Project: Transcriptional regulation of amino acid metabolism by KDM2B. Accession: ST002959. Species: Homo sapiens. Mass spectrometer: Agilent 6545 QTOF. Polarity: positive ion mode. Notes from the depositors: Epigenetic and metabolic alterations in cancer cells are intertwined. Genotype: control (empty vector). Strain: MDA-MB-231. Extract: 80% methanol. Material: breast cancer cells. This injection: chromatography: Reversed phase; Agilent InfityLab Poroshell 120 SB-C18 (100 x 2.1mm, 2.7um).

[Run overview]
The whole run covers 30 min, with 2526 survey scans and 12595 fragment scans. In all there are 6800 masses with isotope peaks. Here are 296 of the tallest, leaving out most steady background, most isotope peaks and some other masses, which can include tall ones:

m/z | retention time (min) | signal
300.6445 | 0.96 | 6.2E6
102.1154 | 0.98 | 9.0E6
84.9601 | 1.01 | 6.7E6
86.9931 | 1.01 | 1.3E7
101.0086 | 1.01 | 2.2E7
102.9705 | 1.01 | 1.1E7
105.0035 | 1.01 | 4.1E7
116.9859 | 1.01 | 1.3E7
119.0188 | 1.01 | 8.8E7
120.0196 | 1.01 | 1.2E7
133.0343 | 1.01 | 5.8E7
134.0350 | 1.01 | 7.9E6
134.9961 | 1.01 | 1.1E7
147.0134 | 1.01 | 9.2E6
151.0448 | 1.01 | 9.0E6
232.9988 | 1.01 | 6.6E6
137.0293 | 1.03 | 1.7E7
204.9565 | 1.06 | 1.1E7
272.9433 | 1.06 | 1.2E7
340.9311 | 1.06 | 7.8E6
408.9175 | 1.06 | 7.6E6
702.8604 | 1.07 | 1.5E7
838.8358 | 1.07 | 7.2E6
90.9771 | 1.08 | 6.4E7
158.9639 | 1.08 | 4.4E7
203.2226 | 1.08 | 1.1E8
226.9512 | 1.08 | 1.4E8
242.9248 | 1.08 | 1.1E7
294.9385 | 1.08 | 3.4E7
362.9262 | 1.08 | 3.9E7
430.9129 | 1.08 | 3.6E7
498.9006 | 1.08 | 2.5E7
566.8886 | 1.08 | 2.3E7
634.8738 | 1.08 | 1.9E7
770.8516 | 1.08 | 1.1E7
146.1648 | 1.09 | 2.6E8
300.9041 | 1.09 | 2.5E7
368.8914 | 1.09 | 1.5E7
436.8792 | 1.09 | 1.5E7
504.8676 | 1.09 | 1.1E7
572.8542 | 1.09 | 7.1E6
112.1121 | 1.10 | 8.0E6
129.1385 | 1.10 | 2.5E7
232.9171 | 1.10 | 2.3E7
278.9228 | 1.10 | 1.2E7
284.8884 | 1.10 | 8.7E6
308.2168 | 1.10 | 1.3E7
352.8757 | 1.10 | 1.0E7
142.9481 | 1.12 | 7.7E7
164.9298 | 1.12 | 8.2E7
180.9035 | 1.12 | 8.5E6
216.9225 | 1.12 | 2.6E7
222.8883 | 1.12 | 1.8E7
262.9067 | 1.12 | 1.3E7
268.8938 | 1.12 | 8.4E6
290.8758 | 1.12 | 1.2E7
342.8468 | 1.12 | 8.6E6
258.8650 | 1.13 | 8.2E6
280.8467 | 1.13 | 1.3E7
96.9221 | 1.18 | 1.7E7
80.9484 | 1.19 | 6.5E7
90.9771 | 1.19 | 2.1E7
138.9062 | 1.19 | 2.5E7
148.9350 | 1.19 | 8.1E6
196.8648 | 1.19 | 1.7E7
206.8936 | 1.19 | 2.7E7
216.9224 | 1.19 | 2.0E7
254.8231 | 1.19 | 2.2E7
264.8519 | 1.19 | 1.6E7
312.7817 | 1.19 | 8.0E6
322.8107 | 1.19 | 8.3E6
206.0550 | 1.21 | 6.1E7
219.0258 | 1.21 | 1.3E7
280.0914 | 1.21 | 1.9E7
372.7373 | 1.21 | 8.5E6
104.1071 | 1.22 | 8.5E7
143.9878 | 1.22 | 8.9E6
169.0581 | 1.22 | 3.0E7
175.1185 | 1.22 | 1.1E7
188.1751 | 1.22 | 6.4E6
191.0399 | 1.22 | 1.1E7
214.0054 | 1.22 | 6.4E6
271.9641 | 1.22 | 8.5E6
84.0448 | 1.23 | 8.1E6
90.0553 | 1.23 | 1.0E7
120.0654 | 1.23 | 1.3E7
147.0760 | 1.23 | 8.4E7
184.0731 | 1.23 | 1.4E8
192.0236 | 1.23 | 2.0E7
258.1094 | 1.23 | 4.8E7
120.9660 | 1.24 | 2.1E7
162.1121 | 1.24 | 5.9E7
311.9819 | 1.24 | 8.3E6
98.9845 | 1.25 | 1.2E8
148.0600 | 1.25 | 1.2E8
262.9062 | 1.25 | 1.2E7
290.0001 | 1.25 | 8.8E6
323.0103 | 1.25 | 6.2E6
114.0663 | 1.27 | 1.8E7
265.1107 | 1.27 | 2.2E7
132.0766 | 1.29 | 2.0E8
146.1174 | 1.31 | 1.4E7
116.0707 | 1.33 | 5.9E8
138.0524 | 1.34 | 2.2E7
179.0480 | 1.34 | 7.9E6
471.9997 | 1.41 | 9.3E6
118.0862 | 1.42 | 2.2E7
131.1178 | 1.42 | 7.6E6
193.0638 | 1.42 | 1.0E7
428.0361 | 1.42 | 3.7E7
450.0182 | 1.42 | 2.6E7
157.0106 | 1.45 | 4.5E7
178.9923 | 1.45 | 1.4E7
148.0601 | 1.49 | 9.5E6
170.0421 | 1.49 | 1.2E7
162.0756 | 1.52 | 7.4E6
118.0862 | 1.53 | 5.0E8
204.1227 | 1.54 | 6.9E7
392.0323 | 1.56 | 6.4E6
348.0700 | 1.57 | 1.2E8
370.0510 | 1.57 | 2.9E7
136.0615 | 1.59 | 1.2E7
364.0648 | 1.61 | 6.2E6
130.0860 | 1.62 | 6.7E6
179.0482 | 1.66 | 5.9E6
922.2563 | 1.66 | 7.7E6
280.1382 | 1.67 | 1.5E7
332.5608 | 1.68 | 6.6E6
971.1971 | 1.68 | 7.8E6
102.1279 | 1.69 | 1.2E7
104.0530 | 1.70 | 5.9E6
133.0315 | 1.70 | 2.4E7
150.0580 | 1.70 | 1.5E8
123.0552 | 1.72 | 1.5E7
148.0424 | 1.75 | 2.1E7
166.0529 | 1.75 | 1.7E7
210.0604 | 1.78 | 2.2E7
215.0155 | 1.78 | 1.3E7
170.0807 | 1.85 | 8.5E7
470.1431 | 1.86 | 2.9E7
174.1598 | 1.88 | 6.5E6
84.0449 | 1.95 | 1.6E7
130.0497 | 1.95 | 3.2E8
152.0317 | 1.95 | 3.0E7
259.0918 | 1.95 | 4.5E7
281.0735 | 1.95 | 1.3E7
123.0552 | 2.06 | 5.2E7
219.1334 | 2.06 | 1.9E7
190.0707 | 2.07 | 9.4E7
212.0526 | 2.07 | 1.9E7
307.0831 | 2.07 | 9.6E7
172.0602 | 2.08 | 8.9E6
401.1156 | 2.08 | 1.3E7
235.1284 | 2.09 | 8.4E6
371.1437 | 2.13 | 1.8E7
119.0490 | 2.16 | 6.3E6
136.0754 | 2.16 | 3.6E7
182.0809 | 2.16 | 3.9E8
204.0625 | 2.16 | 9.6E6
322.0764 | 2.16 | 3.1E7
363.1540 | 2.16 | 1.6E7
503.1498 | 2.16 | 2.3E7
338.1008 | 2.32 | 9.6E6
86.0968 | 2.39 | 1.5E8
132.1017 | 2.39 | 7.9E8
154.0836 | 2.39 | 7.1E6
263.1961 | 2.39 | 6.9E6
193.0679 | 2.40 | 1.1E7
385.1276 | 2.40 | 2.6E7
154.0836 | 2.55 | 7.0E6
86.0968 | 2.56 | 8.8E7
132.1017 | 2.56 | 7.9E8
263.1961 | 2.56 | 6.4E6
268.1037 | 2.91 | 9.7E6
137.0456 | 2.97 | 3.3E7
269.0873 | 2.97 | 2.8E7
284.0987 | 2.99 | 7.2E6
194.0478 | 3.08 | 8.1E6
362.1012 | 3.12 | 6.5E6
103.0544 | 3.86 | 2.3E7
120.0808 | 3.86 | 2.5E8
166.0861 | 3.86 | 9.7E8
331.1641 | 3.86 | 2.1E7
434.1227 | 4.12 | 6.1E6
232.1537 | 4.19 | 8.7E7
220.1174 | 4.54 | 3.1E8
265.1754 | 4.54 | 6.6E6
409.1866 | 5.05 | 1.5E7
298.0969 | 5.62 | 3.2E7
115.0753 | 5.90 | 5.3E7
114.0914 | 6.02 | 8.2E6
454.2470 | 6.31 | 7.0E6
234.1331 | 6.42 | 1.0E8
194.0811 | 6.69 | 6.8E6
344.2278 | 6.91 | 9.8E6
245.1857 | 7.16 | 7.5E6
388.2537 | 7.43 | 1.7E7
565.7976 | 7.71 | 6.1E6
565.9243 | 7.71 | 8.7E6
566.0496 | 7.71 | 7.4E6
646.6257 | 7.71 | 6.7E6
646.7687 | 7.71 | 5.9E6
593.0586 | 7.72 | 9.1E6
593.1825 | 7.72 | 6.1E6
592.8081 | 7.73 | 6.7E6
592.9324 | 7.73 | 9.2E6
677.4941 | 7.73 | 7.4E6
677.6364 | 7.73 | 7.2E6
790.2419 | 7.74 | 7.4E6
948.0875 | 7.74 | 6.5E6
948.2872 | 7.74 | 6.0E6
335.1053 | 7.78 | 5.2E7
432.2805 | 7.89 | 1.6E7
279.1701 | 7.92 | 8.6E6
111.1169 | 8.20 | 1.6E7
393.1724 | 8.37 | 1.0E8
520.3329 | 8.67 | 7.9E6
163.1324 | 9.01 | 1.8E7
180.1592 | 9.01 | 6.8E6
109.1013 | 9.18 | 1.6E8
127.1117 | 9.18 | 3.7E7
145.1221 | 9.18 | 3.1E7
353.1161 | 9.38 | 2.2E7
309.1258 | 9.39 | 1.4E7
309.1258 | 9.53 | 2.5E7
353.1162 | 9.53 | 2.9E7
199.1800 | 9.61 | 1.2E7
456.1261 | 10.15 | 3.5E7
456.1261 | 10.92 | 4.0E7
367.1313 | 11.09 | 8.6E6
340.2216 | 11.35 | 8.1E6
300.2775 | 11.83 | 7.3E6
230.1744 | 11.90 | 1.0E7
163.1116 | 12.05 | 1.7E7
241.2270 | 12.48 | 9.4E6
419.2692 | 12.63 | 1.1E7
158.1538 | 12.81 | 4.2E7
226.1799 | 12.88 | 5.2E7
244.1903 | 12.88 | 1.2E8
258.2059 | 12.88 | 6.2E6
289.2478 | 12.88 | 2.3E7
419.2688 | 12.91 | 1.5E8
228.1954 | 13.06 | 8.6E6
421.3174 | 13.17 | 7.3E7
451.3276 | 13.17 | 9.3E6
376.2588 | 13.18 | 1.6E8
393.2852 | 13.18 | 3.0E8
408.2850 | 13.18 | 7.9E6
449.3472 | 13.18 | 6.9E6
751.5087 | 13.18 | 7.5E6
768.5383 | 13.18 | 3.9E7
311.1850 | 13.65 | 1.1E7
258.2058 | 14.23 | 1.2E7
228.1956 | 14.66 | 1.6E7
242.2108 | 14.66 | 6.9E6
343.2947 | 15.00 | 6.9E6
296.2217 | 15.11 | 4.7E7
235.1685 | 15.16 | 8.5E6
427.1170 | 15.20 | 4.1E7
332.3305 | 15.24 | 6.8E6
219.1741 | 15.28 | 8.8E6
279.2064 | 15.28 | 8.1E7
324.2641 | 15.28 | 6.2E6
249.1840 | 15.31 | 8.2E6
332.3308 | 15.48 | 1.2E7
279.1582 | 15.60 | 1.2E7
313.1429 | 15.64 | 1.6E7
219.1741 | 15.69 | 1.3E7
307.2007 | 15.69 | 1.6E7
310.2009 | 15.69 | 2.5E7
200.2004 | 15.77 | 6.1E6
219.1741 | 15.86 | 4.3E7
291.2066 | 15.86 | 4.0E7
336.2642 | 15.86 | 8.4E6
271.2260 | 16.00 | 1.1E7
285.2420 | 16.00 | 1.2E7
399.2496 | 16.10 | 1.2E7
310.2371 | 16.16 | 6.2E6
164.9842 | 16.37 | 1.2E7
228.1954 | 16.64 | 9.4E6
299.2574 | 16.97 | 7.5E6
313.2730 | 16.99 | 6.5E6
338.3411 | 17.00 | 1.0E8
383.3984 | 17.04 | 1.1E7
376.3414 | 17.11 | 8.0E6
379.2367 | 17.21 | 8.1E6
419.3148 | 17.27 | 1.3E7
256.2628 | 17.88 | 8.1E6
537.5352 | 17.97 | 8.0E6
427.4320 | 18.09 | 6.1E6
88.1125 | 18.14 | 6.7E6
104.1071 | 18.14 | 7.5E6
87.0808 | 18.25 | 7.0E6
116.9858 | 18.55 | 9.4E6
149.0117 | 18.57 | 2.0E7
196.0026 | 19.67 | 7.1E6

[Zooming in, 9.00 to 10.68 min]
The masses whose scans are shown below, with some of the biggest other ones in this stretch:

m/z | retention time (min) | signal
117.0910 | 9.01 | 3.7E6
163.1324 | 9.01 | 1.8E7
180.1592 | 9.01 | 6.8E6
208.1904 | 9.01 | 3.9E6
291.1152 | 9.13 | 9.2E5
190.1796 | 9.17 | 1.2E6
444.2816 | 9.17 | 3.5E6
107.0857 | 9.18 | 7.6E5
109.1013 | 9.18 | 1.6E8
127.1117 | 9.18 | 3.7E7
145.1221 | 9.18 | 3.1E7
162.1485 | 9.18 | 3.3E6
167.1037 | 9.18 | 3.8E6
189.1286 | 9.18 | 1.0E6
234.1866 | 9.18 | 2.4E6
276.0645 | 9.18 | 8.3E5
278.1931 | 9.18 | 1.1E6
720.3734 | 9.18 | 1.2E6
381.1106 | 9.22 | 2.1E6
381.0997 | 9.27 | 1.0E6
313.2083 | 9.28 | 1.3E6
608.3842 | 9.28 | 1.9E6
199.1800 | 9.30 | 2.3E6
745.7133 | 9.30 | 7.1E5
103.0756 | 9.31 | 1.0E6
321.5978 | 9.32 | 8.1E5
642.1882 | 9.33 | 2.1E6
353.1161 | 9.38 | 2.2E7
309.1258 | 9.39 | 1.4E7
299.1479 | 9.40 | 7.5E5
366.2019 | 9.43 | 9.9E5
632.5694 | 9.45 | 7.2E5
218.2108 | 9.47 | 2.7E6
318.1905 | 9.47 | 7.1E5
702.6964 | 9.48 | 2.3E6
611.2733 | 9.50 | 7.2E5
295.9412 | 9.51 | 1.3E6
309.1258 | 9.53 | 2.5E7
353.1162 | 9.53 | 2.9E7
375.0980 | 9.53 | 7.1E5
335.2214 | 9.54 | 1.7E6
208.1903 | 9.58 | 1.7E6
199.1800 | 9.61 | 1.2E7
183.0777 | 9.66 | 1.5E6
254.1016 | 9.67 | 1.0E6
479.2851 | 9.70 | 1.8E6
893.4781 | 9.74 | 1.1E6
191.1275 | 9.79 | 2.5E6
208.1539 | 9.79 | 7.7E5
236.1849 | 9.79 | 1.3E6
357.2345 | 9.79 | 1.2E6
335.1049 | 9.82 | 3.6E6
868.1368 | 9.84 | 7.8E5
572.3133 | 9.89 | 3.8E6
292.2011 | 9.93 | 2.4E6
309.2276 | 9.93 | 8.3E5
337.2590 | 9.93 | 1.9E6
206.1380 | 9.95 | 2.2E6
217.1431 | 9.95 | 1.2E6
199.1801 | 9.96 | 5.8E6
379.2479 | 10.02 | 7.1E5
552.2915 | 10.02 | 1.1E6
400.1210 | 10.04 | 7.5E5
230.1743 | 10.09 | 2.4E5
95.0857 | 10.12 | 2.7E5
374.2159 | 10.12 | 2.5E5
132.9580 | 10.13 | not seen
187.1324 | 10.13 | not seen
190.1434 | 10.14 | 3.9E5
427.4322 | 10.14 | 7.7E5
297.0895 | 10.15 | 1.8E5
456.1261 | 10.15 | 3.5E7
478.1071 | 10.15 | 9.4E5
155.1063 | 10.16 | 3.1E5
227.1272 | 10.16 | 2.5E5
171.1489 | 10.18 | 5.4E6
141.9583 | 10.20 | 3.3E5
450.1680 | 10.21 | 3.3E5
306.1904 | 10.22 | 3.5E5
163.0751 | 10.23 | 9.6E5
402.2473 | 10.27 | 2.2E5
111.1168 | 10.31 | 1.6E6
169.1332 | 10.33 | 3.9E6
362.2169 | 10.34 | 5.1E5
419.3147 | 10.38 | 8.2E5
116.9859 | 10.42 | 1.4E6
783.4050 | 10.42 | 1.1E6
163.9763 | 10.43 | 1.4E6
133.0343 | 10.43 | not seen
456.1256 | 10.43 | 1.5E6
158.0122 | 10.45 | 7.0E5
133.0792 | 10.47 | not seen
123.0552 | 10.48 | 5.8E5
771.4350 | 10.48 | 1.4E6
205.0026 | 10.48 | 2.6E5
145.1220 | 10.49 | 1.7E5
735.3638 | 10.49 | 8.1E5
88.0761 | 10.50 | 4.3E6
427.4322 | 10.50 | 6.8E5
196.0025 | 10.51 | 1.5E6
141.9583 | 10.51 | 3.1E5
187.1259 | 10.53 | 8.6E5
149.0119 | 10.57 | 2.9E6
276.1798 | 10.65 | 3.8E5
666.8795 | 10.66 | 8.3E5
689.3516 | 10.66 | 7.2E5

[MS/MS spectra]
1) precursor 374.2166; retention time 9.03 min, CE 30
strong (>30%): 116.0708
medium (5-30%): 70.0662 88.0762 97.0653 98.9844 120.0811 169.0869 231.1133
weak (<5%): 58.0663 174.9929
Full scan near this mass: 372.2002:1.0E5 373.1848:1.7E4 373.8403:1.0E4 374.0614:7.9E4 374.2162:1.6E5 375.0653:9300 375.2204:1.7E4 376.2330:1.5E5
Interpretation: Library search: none. No confident formula. Fragments with one fitting formula: 169.0869 C9H13O3+, 120.0811 C8H10N+, 116.0708 C5H10NO2+, 97.0653 C6H9O+, 88.0762 C4H10NO+.

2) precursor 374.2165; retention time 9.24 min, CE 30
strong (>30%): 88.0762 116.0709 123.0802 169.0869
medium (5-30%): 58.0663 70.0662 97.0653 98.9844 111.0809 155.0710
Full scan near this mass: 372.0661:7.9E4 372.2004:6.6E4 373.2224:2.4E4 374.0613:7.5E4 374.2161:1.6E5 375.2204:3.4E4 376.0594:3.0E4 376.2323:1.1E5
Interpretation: Ion formula probably C18H32NO7+. Estimated probability 0.60.
Peak assignments: 58.0663 = C3H8N+; 70.0662 = C4H8N+; 88.0762 = C4H10NO+; 97.0653 = C6H9O+; 111.0809 = C7H11O+; 116.0709 = C5H10NO2+; 123.0802 = C8H11O+; 155.0710 = C8H11O3+; 169.0869 = C9H13O3+
Ranked candidates: CC(=O)CCCC(C)C(O)C1OC(C2(C)CCC(=O)O2)CC1C(=O)O as [M+NH4]+, p=16%; CC(=O)OCC1OC(CCN(C)CCC(=O)O)C(C)C(C)C1OC(C)=O as [M+H]+, p=3%; something else, p=81%

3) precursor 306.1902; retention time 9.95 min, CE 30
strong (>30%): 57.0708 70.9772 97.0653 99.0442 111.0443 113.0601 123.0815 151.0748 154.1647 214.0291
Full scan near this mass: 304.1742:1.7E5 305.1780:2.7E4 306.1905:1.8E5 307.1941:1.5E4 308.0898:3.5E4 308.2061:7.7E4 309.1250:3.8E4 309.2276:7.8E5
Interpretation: Ion formula probably C14H28NO6+. Estimated probability 0.71.
Peak assignments: 57.0708 = C4H9+; 97.0653 = C6H9O+; 99.0442 = C5H7O2+; 111.0443 = C6H7O2+; 113.0601 = C6H9O2+; 123.0815 = C8H11O+; 151.0748 = C9H11O2+
Ranked candidates for C14H24O6 [M+NH4]+: C=C(CC(CC1COC(C)(C)O1)OCOC)C(=O)OC, p=10%; something else, p=90%

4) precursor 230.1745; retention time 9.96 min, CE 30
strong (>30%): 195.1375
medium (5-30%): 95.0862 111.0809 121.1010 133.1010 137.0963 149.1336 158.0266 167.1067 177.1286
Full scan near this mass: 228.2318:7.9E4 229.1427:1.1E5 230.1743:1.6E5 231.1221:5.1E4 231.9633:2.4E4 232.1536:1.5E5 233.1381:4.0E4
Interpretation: Likely formula C12H20O3 ([M+NH4]+, ion C12H24NO3+). Estimated probability 0.92. Class: Lactones.
Peak assignments: 95.0862 = C7H11+; 111.0809 = C7H11O+; 121.1010 = C9H13+; 133.1010 = C10H13+; 137.0963 = C9H13O+; 149.1336 = C11H17+; 167.1067 = C10H15O2+; 177.1286 = C12H17O+ (2 H2O + NH3 lost)

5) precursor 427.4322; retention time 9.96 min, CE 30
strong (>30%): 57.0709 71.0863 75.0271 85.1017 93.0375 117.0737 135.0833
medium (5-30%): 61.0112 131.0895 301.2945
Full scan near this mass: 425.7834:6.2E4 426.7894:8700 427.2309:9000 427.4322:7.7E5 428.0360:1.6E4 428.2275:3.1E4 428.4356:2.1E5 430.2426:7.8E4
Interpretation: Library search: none. No confident formula. Fragments with one fitting formula: 85.1017 C6H13+, 71.0863 C5H11+.

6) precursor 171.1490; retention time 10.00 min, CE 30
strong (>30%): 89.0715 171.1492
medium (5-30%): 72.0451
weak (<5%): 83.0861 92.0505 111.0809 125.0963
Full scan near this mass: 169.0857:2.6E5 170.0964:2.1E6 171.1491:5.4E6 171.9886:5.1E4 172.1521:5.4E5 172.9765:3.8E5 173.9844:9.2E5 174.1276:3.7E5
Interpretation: Tentatively 3-Cyclohexyl-1,1-dimethylurea, CN(C)C(=O)NC1CCCCC1 (C9H18N2O, [M+H]+). Estimated probability 0.66.
Peak assignments: 72.0451 = C3H6NO+ (C6H13N lost); 83.0861 = C6H11+ (C3H8N2O lost); 89.0715 = C3H9N2O+ (C6H10 lost); 171.1492 = C9H19N2O+ precursor
Ranked candidates for C9H18N2O [M+H]+: 3-Cyclohexyl-1,1-dimethylurea, CN(C)C(=O)NC1CCCCC1, p=66%; something else, p=34%

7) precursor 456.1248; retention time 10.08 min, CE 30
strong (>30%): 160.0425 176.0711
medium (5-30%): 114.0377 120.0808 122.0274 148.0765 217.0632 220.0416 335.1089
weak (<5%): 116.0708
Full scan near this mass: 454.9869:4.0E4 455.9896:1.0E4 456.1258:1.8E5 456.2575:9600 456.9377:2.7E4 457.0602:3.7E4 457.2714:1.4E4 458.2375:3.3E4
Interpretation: Tentatively benzylpenicilloyl-cysteine, CC1(C)SC(C(NC(=O)Cc2ccccc2)C(=O)NC(CS)C(=O)O)NC1C(=O)O or a related isomer (C19H25N3O6S2, [M+H]+). Estimated probability 0.61. Class: Carboxylic acids and derivatives.
Peak assignments: 114.0377 = C5H8NS+; 116.0708 = C5H10NO2+; 120.0808 = C8H10N+; 122.0274 = C3H8NO2S+; 148.0765 = C9H10NO+; 160.0425 = C6H10NO2S+; 176.0711 = C10H10NO2+

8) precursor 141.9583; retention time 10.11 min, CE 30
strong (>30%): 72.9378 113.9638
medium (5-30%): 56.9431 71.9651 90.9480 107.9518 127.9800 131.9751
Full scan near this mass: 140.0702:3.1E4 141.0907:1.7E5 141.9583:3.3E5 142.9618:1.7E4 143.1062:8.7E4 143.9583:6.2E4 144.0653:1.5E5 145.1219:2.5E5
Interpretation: Likely inorganic or metal-containing ion. Estimated probability 0.80.

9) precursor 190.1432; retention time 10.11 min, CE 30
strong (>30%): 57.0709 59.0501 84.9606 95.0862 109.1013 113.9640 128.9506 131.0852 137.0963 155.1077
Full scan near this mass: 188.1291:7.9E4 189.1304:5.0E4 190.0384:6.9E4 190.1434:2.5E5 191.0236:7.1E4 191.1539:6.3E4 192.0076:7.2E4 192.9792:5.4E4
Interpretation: The ion is C9H20NO3+. Some main peaks are unassigned, so the spectrum may be mixed.

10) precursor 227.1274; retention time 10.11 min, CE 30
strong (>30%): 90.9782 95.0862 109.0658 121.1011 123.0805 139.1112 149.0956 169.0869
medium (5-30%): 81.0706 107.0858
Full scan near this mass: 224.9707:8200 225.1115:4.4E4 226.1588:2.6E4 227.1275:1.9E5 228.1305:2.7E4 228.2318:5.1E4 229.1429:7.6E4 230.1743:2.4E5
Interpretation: Likely formula C12H18O4 ([M+H]+, ion C12H19O4+). Estimated probability 0.82.
Peak assignments: 81.0706 = C6H9+; 95.0862 = C7H11+; 107.0858 = C8H11+; 109.0658 = C7H9O+; 121.1011 = C9H13+; 123.0805 = C8H11O+; 149.0956 = C10H13O+ (C2H6O3 lost); 169.0869 = C9H13O3+ (C3H6O lost)

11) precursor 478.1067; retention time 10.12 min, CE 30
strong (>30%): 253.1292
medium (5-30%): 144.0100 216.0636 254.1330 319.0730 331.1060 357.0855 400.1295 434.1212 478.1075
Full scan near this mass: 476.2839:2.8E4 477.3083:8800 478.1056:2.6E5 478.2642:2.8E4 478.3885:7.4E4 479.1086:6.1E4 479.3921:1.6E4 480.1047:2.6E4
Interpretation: Comes out with scan 7, and together they fit one molecule, C19H25N3O6S2, as [M+H]+ there and [M+Na]+ here. Tentatively benzylpenicilloyl-cysteine, CC1(C)SC(C(NC(=O)Cc2ccccc2)C(=O)NC(CS)C(=O)O)NC1C(=O)O or a related isomer (C19H25N3O6S2, [M+Na]+). Estimated probability 0.51. Class: Carboxylic acids and derivatives.
Peak assignments: 144.0100 = C3H7NNaO2S+; 319.0730 = C13H16N2NaO4S+; 478.1075 = C19H25N3NaO6S2+ precursor
Ranked candidates for C19H25N3O6S2 [M+Na]+: benzylpenicilloyl-cysteine, CC1(C)SC(C(NC(=O)Cc2ccccc2)C(=O)NC(CS)C(=O)O)NC1C(=O)O, p=18%; something else, p=82%

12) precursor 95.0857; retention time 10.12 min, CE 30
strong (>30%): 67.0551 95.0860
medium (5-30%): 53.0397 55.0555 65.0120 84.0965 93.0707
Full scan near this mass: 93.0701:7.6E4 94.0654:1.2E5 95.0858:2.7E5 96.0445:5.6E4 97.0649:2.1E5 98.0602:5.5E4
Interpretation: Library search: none. No confident formula. Losses from the precursor: C2H4 to 67.0551, C3H6 to 53.0397. Fragments with one fitting formula: 93.0707 C7H9+.

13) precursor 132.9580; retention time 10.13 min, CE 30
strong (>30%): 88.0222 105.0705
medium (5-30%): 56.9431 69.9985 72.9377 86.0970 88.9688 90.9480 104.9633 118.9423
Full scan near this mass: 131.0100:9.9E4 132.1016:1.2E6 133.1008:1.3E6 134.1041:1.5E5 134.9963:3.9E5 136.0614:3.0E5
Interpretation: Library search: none. No confident formula. Losses from the precursor: CO to 104.9633, C2H4O2 to 72.9377.

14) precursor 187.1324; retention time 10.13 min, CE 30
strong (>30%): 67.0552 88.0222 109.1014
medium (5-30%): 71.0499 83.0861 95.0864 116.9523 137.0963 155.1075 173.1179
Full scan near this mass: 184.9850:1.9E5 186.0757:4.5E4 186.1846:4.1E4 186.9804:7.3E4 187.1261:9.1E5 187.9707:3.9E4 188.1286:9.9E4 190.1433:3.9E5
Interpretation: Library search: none. No confident formula. Losses from the precursor: CH4O to 155.1075. Fragments with one fitting formula: 173.1179 C9H17O3+, 155.1075 C9H15O2+, 109.1014 C8H13+, 95.0864 C7H11+, 83.0861 C6H11+.

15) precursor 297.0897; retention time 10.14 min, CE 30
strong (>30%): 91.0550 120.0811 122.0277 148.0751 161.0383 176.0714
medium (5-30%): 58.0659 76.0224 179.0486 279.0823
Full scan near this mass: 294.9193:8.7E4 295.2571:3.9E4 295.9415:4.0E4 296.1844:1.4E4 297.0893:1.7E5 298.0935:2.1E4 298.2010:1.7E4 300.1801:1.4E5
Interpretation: Likely formula C13H16N2O4S ([M+H]+, ion C13H17N2O4S+). Estimated probability 1.00. Class: Carboxylic acids and derivatives.
Peak assignments: 58.0659 = C3H8N+; 76.0224 = C2H6NS+; 91.0550 = C7H7+; 120.0811 = C8H10N+; 122.0277 = C3H8NO2S+; 176.0714 = C10H10NO2+; 179.0486 = C5H11N2O3S+
Ranked candidates for C13H16N2O4S [M+H]+: O=C(Cc1ccccc1)NCC(=O)NC(CS)C(=O)O (in silico), p=22%; something else, p=78%

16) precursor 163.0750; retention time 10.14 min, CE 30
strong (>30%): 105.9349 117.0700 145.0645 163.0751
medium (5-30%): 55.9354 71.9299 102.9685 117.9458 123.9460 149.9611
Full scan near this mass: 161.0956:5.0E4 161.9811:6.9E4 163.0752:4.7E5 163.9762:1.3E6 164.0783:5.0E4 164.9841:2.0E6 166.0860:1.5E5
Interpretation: Likely formula C10H10O2 ([M+H]+, ion C10H11O2+).

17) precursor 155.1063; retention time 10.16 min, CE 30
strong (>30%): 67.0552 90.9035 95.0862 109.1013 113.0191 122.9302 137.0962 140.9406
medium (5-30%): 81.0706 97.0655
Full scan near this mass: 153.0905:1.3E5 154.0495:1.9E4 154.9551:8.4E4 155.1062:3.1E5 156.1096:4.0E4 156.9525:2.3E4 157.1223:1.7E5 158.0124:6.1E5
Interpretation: Likely formula C9H14O2 ([M+H]+, ion C9H15O2+). Estimated probability 0.88.
Peak assignments: 67.0552 = C5H7+ (C4H8O2 lost); 81.0706 = C6H9+ (C3H6O2 lost); 95.0862 = C7H11+ (C2H4O2 lost); 97.0655 = C6H9O+ (C3H6O lost); 109.1013 = C8H13+ (CH2O2 lost); 137.0962 = C9H13O+ (H2O lost)

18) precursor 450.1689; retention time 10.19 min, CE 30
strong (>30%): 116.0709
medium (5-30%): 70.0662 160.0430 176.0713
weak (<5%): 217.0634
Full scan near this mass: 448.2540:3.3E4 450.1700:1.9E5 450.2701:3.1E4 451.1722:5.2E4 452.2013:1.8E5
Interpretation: The ion is C21H28N3O6S+. Estimated probability 0.98. Class: Carboxylic acids and derivatives.
Peak assignments: 70.0662 = C4H8N+; 116.0709 = C5H10NO2+; 160.0430 = C6H10NO2S+; 176.0713 = C10H10NO2+

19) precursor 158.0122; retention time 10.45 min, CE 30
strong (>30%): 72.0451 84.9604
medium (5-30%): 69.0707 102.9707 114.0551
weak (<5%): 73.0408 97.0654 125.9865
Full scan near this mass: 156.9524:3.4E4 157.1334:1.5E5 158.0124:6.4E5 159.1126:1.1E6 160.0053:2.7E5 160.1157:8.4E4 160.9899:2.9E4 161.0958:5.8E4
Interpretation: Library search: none. No confident formula.

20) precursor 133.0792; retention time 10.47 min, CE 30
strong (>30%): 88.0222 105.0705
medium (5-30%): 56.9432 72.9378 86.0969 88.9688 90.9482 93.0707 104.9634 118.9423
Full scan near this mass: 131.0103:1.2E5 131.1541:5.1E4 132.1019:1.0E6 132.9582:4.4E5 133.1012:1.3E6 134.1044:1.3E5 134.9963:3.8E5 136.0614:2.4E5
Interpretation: Ion formula probably C5H13N2S+. Some main peaks are unassigned, so the spectrum may be mixed.

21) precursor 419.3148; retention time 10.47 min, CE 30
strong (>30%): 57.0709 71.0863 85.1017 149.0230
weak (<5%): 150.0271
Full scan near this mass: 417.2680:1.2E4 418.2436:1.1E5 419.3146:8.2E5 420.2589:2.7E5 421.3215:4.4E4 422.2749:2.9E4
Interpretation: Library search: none. No confident formula. Fragments with one fitting formula: 85.1017 C6H13+, 71.0863 C5H11+.

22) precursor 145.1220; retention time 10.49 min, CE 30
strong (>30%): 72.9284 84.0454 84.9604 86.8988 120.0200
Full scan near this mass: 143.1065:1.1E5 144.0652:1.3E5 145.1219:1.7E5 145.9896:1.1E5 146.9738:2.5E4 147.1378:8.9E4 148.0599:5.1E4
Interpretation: Likely formula C8H16O2 ([M+H]+, ion C8H17O2+). Some main peaks are unassigned, so the spectrum may be mixed.

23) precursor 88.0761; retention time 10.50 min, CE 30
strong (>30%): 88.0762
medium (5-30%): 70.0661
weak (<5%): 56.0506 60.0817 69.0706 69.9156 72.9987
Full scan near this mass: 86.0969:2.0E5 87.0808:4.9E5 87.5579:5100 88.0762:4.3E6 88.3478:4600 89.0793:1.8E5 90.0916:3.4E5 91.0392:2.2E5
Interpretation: The ion is C4H10NO+. Estimated probability 0.92.
Peak assignments: 56.0506 = C3H6N+ (CH4O lost); 70.0661 = C4H8N+ (H2O lost); 88.0762 = C4H10NO+ precursor
Ranked candidates: Diethanolamine, OCCNCCO as [M+H-H2O]+, p=28%; 1,2-dimethylaziridin-2-ol, CN1CC1(C)O as [M+H]+, p=5%; 2-(1-Aziridinyl)ethanol, OCCN1CC1 as [M+H]+, p=4%; something else, p=63%

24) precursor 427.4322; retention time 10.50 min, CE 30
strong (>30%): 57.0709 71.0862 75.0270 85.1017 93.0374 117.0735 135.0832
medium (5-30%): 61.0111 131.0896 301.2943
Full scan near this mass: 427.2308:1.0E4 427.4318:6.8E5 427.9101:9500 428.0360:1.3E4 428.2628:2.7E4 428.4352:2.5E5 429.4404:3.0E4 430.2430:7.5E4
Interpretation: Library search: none. No confident formula. Fragments with one fitting formula: 85.1017 C6H13+, 71.0862 C5H11+.

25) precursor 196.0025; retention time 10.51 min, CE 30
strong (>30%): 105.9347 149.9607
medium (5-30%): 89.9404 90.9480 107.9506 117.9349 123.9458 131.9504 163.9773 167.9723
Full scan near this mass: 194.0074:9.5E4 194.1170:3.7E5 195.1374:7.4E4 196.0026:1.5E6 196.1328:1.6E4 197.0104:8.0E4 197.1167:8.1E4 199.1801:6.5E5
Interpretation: Likely inorganic or metal-containing ion. Estimated probability 0.80.

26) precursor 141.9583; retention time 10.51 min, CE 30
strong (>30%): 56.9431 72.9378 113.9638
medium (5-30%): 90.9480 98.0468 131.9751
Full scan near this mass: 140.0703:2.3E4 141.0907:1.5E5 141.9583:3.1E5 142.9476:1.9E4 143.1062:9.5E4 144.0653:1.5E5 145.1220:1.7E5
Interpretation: Likely inorganic or metal-containing ion. Estimated probability 0.80.

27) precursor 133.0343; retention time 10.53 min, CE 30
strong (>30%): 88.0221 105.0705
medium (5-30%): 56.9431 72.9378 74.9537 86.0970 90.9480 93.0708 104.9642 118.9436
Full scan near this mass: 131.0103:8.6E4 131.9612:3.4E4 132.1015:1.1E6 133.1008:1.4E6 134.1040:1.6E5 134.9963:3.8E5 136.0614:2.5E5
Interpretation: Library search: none. No confident formula.

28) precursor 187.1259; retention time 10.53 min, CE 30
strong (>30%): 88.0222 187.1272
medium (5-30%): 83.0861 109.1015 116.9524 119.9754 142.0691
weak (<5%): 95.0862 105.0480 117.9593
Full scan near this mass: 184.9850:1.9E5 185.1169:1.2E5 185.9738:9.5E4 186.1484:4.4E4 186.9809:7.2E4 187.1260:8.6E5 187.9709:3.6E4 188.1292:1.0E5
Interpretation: Likely formula C9H18N2S ([M+H]+, ion C9H19N2S+). Estimated probability 0.73.
Peak assignments: 83.0861 = C6H11+; 88.0222 = C3H6NS+ (C6H13N lost); 95.0862 = C7H11+ (C2H8N2S lost); 105.0480 = C3H9N2S+ (C6H10 lost); 109.1015 = C8H13+ (CH6N2S lost); 142.0691 = C7H12NS+ (C2H7N lost); 187.1272 = C9H19N2S+ precursor
Ranked candidates for C9H18N2S [M+H]+: 3-cyclohexyl-1,1-dimethylthiourea, CN(C)C(=S)NC1CCCCC1, p=36%; something else, p=64%

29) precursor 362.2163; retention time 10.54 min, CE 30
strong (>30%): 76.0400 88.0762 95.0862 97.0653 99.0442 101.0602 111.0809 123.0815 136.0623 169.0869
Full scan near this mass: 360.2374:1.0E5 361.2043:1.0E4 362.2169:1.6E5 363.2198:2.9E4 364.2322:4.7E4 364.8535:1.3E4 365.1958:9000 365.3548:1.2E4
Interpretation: Ion formula probably C17H32NO7+. A better scan would help confirm this. Estimated probability 0.77.
Peak assignments: 76.0400 = C2H6NO2+; 88.0762 = C4H10NO+; 95.0862 = C7H11+; 97.0653 = C6H9O+; 99.0442 = C5H7O2+; 101.0602 = C5H9O2+; 111.0809 = C7H11O+; 123.0815 = C8H11O+; 169.0869 = C9H13O3+
Ranked candidates for C17H28O7 [M+NH4]+: Monic acid A, CC(=CC(=O)O)CC1OCC(CC2OC2C(C)C(C)O)C(O)C1O, p=12%; something else, p=88%

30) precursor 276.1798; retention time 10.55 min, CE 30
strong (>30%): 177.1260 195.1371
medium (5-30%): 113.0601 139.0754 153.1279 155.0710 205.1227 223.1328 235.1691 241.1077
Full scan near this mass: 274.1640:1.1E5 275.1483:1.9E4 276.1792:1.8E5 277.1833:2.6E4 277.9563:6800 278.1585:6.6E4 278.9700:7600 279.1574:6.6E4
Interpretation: Likely formula C13H22O5 ([M+NH4]+, ion C13H26NO5+).

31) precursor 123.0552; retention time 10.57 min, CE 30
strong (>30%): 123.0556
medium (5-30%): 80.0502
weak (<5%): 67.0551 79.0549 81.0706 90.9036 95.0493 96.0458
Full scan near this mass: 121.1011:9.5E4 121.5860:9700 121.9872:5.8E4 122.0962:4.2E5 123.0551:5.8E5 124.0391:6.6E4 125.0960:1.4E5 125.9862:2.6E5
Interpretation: [M+H]+ of C6H6N2O; probably Nicotinamide, NC(=O)c1cccnc1 or a near isomer.

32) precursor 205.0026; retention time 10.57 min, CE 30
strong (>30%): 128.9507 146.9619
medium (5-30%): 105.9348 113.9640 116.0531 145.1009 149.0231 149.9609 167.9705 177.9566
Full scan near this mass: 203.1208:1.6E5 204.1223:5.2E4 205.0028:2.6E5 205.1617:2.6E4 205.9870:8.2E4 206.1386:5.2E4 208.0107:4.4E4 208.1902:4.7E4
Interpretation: Likely inorganic or metal-containing ion. Estimated probability 0.80.

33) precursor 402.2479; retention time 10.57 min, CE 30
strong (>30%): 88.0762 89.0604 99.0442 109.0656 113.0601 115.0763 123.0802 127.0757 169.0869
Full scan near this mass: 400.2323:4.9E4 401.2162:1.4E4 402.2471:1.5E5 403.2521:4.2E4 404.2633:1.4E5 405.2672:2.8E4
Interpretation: Ion formula probably C20H36NO7+. Estimated probability 0.51.
Peak assignments: 88.0762 = C4H10NO+; 89.0604 = C4H9O2+; 99.0442 = C5H7O2+; 109.0656 = C7H9O+; 113.0601 = C6H9O2+; 115.0763 = C6H11O2+; 123.0802 = C8H11O+; 127.0757 = C7H11O2+; 169.0869 = C9H13O3+

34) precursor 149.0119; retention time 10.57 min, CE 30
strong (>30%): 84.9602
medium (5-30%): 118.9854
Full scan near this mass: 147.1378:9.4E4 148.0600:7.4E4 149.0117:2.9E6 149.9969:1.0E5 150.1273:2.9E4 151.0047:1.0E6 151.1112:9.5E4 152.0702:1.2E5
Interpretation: Likely inorganic or metal-containing ion. A better scan would help confirm this. Estimated probability 0.78.

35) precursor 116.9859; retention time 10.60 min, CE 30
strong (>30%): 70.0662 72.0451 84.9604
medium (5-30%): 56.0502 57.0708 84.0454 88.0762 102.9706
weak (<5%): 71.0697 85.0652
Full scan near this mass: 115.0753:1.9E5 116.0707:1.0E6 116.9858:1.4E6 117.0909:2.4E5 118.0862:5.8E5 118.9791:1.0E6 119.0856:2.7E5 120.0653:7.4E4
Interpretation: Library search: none. No confident formula. Losses from the precursor: CH4O to 84.9604.

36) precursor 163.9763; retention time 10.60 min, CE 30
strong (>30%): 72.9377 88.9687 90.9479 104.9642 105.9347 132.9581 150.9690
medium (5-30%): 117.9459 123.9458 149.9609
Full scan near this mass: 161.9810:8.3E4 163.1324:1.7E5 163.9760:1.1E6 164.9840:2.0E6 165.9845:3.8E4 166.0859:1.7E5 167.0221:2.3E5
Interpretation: Likely inorganic or metal-containing ion. Estimated probability 0.80.

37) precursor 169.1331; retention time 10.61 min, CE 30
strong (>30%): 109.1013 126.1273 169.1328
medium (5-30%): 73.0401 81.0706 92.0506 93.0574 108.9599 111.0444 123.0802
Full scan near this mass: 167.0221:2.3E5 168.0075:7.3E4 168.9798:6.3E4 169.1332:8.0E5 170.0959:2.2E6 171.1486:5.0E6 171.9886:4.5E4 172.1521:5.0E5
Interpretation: Likely formula C9H16N2O ([M+H]+, ion C9H17N2O+). Estimated probability 0.83.
Peak assignments: 73.0401 = C2H5N2O+ (C7H12 lost); 81.0706 = C6H9+ (C3H8N2O lost); 92.0506 = C6H6N+; 109.1013 = C8H13+ (CH4N2O lost); 123.0802 = C8H11O+ (CH6N2 lost); 126.1273 = C8H16N+ (HNCO lost); 169.1328 = C9H17N2O+ precursor

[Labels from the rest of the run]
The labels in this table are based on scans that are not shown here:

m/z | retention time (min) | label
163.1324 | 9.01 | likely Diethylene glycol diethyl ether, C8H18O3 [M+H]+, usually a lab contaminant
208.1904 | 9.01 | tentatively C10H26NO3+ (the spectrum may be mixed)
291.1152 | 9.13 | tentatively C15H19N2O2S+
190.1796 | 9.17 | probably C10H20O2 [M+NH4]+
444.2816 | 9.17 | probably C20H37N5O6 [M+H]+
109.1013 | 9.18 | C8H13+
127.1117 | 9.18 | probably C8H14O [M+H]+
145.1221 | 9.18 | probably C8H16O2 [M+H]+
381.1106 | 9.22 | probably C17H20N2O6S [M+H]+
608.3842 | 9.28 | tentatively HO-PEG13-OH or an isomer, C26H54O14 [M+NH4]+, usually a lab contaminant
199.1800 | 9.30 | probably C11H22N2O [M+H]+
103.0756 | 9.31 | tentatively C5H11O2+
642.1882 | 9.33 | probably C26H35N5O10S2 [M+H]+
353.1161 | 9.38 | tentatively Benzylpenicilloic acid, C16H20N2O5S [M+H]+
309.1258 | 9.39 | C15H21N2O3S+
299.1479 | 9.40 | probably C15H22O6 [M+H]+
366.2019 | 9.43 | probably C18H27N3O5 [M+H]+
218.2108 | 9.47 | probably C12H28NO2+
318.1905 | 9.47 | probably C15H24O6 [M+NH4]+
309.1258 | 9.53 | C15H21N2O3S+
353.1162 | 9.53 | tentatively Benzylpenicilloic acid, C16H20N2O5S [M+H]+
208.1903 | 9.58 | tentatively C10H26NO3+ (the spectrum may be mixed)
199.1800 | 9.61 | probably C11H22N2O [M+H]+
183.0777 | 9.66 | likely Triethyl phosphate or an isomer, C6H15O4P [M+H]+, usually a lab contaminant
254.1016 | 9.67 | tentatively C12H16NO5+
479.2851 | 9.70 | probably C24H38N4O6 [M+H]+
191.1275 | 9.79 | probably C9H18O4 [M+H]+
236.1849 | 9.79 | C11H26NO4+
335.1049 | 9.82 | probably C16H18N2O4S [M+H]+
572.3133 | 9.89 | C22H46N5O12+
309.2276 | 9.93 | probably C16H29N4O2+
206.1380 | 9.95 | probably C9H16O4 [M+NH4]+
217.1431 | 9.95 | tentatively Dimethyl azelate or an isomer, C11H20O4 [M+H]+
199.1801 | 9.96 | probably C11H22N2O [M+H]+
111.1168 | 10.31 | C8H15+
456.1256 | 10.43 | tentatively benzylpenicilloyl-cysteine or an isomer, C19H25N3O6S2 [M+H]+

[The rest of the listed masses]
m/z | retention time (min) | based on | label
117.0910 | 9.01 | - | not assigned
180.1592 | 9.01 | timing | probably [M+NH4]+ of the molecule that gives 163.1324 (likely Diethylene glycol diethyl ether), usually a lab contaminant
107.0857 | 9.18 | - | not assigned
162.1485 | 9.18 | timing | probably [M+NH4]+ of the molecule that gives 145.1221 (C8H16O2)
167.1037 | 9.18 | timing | probably [M+Na]+ of the molecule that gives 145.1221 (C8H16O2)
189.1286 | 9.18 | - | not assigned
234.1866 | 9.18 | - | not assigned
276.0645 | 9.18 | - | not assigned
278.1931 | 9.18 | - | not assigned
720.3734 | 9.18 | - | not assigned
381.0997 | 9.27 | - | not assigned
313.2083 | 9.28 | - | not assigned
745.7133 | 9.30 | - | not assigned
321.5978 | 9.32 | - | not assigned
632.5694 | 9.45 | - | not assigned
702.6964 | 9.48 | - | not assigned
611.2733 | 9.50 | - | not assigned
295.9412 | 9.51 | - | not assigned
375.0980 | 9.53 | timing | probably [M+Na]+ of the molecule that gives 353.1162 (tentatively Benzylpenicilloic acid)
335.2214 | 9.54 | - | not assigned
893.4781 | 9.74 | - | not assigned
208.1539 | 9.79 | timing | probably [M+NH4]+ of the molecule that gives 191.1275 (C9H18O4)
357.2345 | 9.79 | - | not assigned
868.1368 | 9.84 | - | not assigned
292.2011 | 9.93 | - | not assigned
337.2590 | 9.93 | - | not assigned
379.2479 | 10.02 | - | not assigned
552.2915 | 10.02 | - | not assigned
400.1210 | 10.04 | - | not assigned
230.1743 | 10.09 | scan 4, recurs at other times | probably C12H20O3 [M+NH4]+ (perhaps background, or a peak's tail)
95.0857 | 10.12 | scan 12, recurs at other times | not assigned (perhaps background, or a peak's tail)
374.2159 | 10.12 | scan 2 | tentatively C18H32NO7+
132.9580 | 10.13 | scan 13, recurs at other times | not assigned (perhaps background, or a peak's tail)
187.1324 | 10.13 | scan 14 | not assigned
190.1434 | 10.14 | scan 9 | probably C9H20NO3+ (the spectrum may be mixed)
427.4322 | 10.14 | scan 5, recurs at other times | not assigned (perhaps background, or a peak's tail)
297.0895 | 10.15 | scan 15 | probably C13H16N2O4S [M+H]+
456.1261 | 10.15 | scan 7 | tentatively benzylpenicilloyl-cysteine or an isomer, C19H25N3O6S2 [M+H]+
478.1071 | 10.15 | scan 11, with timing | probably [M+Na]+ of the molecule that gives 456.1261 (tentatively benzylpenicilloyl-cysteine or an isomer)
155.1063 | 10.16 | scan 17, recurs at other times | probably C9H14O2 [M+H]+ (perhaps background, or a peak's tail)
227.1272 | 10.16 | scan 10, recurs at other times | probably C12H18O4 [M+H]+ (perhaps background, or a peak's tail)
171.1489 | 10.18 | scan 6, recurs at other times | tentatively 3-Cyclohexyl-1,1-dimethylurea, C9H18N2O [M+H]+ (perhaps background, or a peak's tail)
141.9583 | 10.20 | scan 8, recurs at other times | probably an inorganic or metal-containing ion (perhaps background, or a peak's tail)
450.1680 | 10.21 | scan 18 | C21H28N3O6S+
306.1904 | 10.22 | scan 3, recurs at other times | tentatively C14H28NO6+ (perhaps background, or a peak's tail)
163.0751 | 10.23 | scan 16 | probably C10H10O2 [M+H]+
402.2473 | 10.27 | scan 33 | tentatively C20H36NO7+
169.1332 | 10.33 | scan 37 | probably C9H16N2O [M+H]+
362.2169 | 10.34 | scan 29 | tentatively C17H32NO7+
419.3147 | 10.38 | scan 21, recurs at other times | not assigned (perhaps background, or a peak's tail)
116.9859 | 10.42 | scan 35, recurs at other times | not assigned (perhaps background, or a peak's tail)
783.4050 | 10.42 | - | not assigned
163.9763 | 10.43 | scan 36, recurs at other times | probably an inorganic or metal-containing ion (perhaps background, or a peak's tail)
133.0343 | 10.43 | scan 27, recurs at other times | not assigned (perhaps background, or a peak's tail)
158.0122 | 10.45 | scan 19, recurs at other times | not assigned (perhaps background, or a peak's tail)
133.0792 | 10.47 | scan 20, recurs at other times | tentatively C5H13N2S+ (the spectrum may be mixed) (not in the survey scan, so doubtful) (perhaps background, or a peak's tail)
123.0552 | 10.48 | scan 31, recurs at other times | likely Nicotinamide or an isomer, C6H6N2O [M+H]+ (perhaps background, or a peak's tail)
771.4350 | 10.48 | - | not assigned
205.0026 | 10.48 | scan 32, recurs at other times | probably an inorganic or metal-containing ion (perhaps background, or a peak's tail)
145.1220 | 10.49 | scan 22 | probably C8H16O2 [M+H]+ (the spectrum may be mixed)
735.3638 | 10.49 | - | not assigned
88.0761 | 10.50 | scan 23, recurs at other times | C4H10NO+ (perhaps background, or a peak's tail)
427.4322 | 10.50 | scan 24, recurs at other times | not assigned (perhaps background, or a peak's tail)
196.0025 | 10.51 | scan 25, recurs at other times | probably an inorganic or metal-containing ion (perhaps background, or a peak's tail)
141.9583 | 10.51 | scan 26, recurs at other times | probably an inorganic or metal-containing ion (perhaps background, or a peak's tail)
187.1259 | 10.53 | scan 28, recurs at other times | probably C9H18N2S [M+H]+ (perhaps background, or a peak's tail)
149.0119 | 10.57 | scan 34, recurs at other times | probably an inorganic or metal-containing ion (perhaps background, or a peak's tail)
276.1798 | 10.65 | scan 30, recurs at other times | probably C13H22O5 [M+NH4]+ (perhaps background, or a peak's tail)
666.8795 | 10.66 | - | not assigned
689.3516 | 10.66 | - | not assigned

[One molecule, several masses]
- At 9.01 min, 2 masses probably come from one molecule, likely Diethylene glycol diethyl ether (C8H18O3), usually a lab contaminant: 163.1324 [M+H]+ and 180.1592 [M+NH4]+.
- At 9.18 min, 3 masses probably come from one molecule, C8H16O2: 145.1221 [M+H]+, 167.1037 [M+Na]+ and 162.1485 [M+NH4]+.
- At 9.53 min, 2 masses probably come from one molecule, tentatively Benzylpenicilloic acid (C16H20N2O5S): 353.1162 [M+H]+ and 375.0980 [M+Na]+.
- At 9.79 min, 2 masses probably come from one molecule, C9H18O4: 191.1275 [M+H]+ and 208.1539 [M+NH4]+.
- At 10.15 min, 2 masses probably come from one molecule, tentatively benzylpenicilloyl-cysteine or an isomer (C19H25N3O6S2): 456.1261 [M+H]+ and 478.1071 [M+Na]+.